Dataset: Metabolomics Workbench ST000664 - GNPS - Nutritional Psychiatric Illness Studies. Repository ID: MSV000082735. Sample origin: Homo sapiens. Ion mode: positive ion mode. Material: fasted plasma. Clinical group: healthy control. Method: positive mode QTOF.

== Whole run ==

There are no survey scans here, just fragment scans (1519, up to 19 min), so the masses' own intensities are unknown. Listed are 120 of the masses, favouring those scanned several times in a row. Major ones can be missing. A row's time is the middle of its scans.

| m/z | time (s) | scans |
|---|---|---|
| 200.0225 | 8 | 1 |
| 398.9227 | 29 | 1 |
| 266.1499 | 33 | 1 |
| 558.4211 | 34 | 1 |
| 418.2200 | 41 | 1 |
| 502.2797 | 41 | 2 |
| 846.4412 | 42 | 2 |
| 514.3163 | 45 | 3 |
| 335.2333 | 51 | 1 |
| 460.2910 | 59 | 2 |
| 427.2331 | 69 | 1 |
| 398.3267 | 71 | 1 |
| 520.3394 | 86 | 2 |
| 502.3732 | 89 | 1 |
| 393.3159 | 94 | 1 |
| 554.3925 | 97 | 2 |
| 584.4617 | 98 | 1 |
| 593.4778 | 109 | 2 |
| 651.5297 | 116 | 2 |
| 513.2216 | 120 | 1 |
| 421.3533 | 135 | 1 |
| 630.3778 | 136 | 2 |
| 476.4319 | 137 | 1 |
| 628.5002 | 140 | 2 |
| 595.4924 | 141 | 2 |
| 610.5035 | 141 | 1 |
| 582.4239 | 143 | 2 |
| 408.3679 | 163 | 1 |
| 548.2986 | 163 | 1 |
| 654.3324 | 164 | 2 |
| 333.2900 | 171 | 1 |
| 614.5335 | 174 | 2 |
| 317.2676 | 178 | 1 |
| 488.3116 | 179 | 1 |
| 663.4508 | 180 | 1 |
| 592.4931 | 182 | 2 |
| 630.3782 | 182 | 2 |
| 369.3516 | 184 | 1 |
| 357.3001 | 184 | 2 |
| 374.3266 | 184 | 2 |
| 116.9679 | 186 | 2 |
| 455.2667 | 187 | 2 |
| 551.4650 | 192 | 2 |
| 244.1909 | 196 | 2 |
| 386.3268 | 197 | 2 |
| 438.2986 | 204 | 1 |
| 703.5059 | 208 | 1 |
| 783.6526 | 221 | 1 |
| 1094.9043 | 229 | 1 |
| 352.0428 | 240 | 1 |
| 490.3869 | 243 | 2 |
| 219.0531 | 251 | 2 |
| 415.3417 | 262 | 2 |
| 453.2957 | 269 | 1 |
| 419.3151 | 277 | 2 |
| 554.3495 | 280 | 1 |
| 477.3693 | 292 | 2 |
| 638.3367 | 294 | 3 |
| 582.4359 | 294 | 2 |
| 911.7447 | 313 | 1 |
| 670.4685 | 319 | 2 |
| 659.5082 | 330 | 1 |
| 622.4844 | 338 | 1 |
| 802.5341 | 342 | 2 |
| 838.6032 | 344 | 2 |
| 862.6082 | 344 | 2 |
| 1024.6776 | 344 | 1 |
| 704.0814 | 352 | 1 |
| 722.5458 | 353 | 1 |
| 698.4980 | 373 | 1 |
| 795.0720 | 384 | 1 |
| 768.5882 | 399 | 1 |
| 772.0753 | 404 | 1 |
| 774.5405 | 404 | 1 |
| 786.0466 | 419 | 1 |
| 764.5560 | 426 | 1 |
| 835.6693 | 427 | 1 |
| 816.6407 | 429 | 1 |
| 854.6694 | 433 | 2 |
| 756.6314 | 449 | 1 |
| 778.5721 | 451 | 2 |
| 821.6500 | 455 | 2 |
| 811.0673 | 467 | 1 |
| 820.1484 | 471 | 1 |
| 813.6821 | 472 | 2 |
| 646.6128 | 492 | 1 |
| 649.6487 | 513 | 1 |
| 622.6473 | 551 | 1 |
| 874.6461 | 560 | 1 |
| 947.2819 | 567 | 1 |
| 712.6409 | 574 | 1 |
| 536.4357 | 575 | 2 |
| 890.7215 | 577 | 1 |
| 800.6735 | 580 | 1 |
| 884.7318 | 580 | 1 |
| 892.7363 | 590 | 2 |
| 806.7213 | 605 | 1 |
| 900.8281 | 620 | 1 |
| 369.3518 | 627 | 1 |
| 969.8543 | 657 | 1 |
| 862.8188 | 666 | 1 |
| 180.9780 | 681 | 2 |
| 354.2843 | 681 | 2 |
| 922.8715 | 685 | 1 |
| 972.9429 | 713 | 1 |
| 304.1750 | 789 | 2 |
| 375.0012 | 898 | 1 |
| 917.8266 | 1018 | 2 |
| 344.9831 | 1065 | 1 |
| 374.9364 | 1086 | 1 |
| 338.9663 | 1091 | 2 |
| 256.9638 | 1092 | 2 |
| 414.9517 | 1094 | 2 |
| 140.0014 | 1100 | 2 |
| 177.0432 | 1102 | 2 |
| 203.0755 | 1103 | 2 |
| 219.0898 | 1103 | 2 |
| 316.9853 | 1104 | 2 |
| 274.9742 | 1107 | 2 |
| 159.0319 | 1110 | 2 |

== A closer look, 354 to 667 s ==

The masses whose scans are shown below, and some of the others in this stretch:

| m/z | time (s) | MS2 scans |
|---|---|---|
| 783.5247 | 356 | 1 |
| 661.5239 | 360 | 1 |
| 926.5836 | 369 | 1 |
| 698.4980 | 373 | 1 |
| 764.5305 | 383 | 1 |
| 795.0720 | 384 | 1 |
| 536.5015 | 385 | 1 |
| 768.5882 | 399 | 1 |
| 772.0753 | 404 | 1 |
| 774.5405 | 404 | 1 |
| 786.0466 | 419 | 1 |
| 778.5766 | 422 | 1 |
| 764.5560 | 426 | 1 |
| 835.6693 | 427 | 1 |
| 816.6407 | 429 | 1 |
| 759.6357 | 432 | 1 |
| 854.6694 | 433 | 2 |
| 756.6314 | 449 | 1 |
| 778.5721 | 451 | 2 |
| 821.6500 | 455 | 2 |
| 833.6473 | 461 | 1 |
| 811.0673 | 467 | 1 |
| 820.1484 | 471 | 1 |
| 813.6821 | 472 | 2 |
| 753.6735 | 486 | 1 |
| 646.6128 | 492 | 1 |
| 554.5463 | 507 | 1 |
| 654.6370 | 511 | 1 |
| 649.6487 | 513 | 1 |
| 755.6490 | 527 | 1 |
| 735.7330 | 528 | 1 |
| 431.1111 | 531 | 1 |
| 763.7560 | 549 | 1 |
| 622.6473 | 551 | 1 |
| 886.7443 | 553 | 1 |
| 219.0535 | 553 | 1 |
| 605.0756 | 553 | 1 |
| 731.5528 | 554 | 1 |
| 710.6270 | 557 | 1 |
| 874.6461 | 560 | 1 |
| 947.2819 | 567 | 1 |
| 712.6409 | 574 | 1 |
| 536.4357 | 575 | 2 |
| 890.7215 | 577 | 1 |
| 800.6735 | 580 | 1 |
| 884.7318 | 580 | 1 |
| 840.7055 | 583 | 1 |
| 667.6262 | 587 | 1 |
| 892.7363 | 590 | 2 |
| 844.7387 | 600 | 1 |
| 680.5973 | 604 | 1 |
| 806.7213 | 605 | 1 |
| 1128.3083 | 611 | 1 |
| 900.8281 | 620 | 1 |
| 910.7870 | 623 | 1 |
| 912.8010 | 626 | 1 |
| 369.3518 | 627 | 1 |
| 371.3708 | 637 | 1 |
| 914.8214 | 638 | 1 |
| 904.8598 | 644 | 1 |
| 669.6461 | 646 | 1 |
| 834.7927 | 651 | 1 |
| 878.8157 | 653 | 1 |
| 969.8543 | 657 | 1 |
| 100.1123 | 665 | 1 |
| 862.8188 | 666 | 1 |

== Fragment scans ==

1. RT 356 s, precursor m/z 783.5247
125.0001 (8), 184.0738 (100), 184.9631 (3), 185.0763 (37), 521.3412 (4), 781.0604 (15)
Likely the lipid PC 34:6;O (C42H72NO9P, [M+NH4]+). Estimated probability 0.74.

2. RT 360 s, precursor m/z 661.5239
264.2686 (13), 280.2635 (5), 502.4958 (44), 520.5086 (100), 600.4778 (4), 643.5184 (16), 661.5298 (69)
Likely the lipid PE-Cer 34:1;O2 (C36H73N2O6P, [M+H]+). Estimated probability 0.73.

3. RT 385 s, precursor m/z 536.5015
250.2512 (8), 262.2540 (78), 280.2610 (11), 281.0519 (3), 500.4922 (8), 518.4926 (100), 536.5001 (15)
Ranked ion formulas (unconfirmed): C34H66NO3+, score 0.95. The first would be C34H65NO3 as [M+H]+. Precursor loses H2O to 518.4926.

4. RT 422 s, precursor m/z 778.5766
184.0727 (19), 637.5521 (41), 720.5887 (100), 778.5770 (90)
Ion formula C45H81NO7P+; adduct and structure open.

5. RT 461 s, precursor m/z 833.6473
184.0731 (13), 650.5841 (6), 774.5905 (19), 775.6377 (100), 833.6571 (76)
Tentatively the lipid SM 42:3;O2 (C47H91N2O6P, [M+Na]+). Estimated probability 0.64.

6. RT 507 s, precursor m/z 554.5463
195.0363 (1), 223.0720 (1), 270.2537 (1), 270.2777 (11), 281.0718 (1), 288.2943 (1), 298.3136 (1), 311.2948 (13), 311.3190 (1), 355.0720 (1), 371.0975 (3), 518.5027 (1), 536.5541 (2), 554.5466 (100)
Ranked ion formulas (unconfirmed): C35H72NO3+, score 0.30.

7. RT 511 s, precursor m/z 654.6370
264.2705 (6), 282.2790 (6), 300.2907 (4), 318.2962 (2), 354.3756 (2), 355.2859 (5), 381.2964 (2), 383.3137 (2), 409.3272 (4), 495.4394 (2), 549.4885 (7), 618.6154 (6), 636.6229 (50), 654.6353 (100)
Best ion formula, uncertain: C41H84NO4+.

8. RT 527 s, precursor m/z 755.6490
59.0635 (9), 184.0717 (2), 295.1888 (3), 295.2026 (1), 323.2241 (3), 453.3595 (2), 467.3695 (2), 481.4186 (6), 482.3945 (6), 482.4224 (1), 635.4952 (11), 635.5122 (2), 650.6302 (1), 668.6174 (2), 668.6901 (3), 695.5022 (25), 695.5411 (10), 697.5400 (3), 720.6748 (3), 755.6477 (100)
Best ion formula, uncertain: C44H87N2O7+. Another ion of the same compound would help confirm this.

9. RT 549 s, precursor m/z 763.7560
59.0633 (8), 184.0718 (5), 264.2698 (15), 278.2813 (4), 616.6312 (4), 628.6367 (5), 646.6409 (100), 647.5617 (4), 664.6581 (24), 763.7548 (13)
Ion C49H99N2O3+, likely [M+NH4]+ of C49H95NO3; structure open. Estimated probability 0.74.

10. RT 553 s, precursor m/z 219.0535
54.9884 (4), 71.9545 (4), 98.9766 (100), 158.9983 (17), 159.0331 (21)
Reads as metal adduct ion. Estimated probability 0.60.

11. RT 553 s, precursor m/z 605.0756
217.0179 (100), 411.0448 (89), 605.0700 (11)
Ranked ion formulas (unconfirmed): C26H21O17+, score 0.84. The first would be C26H20O17 as [M+H]+.

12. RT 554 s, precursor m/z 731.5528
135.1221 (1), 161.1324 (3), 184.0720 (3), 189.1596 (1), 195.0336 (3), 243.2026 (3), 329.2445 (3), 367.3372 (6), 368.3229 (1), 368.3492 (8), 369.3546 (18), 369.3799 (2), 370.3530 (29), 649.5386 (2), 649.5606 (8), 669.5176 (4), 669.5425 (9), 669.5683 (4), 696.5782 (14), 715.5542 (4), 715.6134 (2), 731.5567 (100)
Best ion formula, uncertain: C43H80KO6+. Another ion of the same compound would help confirm this.

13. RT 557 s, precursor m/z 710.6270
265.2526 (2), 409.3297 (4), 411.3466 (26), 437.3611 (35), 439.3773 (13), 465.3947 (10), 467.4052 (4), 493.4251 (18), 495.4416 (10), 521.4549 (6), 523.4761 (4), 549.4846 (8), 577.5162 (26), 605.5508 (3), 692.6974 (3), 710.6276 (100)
Lipid: TG 40:1 (C43H80O6, [M+NH4]+).

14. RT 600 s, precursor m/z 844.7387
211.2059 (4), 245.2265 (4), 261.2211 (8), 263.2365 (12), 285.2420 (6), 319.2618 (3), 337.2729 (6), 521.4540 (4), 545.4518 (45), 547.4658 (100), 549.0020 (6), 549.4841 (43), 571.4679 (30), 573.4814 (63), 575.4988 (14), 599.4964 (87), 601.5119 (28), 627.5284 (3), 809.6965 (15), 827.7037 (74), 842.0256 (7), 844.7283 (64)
Ion formula C53H98NO6+; adduct and structure open.

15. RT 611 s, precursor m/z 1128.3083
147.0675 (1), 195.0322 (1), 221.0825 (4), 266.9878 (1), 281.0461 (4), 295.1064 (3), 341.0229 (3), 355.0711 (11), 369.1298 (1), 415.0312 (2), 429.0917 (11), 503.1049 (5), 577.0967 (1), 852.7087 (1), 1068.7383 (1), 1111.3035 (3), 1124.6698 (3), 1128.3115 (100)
Reads as siloxane background ion. Estimated probability 0.95.

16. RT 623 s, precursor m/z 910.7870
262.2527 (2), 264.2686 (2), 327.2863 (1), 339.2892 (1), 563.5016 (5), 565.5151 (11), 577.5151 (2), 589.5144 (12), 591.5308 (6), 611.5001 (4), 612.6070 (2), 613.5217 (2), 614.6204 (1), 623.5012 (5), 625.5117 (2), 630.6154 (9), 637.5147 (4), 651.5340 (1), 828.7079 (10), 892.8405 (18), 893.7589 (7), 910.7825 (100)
Ion formula C58H104NO6+; adduct and structure open.

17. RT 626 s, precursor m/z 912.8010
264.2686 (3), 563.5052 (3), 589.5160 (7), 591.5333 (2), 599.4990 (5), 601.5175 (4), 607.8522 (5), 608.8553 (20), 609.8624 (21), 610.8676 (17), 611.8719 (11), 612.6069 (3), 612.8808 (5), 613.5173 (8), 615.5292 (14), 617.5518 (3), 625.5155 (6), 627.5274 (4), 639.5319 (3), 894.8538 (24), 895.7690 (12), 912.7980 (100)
Best ion formula, uncertain: C58H106NO6+.

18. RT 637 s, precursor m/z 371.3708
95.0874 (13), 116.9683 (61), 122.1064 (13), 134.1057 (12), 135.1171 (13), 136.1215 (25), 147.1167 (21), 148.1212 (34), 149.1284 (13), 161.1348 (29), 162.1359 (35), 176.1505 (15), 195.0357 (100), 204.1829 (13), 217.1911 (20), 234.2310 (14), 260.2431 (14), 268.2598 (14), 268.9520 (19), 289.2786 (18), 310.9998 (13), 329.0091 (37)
By mass alone: 149.1284 C6H17N2O2+, 135.1171 C10H15+.

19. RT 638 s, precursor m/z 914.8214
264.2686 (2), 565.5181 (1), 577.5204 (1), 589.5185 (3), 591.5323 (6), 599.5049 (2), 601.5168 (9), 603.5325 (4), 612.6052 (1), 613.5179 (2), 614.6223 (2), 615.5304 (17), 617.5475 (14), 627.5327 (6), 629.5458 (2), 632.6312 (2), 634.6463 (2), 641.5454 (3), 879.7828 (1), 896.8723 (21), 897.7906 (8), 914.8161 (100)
Ion formula C58H108NO6+; adduct and structure open. Estimated probability 0.99.

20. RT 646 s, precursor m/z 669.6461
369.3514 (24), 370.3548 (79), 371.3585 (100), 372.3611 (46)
Ranked ion formulas (unconfirmed): C41H85N2O4+, score 0.09.

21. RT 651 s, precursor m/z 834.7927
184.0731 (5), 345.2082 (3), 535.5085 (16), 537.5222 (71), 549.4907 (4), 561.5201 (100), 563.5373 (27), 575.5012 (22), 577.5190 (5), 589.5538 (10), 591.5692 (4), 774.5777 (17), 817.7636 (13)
Ion formula C53H104NO5+; adduct and structure open.

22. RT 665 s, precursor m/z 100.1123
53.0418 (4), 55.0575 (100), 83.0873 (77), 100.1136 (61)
Ion formula C6H14N+; adduct and structure open.

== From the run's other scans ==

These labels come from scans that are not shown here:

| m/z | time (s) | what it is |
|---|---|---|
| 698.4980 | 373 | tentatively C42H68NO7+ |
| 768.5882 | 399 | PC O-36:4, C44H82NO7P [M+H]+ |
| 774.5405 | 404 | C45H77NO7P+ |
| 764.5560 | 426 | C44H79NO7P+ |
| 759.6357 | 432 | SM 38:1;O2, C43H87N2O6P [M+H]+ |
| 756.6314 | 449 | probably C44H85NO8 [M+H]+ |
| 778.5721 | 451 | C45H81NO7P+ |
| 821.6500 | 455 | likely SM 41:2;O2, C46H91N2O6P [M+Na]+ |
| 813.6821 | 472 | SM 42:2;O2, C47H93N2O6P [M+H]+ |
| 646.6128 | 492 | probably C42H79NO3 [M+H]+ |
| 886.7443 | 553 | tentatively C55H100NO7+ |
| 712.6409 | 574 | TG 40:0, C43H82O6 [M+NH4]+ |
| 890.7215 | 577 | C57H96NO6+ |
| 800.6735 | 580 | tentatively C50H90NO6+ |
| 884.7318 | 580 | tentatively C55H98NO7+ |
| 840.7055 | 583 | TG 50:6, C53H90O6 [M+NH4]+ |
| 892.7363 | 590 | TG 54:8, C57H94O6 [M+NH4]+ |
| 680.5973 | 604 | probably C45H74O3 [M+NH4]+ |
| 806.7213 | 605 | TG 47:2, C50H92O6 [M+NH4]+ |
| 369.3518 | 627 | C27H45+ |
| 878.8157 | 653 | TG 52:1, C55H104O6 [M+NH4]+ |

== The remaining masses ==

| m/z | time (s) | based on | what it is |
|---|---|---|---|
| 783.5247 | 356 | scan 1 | likely PC 34:6;O, C42H72NO9P [M+NH4]+ |
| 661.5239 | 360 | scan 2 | likely PE-Cer 34:1;O2, C36H73N2O6P [M+H]+ |
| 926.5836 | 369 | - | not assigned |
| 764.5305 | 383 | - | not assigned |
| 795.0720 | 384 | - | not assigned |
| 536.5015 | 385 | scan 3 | not assigned |
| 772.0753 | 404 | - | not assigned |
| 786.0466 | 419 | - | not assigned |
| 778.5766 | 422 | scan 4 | probably C45H81NO7P+ |
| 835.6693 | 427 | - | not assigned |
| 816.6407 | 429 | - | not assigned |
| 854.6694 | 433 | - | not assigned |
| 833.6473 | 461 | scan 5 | tentatively SM 42:3;O2, C47H91N2O6P [M+Na]+ |
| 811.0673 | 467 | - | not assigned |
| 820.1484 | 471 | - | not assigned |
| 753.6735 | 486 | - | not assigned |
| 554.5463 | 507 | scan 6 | not assigned |
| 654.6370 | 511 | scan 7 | tentatively C41H84NO4+ |
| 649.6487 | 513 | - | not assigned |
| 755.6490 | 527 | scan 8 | tentatively C44H87N2O7+ |
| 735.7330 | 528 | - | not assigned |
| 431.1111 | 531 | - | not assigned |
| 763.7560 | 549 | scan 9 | probably C49H95NO3 [M+NH4]+ |
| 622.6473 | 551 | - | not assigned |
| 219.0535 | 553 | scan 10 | probably a metal adduct ion |
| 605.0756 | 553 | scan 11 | not assigned |
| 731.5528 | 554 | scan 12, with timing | probably [M+K]+ of the molecule that gives 710.6270 (TG 40:1) |
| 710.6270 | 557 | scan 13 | TG 40:1, C43H80O6 [M+NH4]+ |
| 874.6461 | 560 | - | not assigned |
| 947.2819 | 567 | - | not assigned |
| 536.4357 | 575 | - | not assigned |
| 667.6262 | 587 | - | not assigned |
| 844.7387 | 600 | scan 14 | probably C53H98NO6+ |
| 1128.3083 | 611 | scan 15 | probably a siloxane background ion |
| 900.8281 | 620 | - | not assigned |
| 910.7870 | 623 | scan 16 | probably C58H104NO6+ |
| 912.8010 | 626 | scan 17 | tentatively C58H106NO6+ |
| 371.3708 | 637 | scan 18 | not assigned |
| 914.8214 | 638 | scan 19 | C58H108NO6+ |
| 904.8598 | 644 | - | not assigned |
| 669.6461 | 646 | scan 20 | not assigned |
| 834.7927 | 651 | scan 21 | probably C53H104NO5+ |
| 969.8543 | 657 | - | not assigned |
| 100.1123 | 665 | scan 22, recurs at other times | probably C6H14N+ (perhaps background, or a peak's tail) |
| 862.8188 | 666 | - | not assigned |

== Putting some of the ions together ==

- At 557 s, 2 masses probably come from one molecule, TG 40:1 (C43H80O6): 710.6270 [M+NH4]+ and 731.5528 [M+K]+.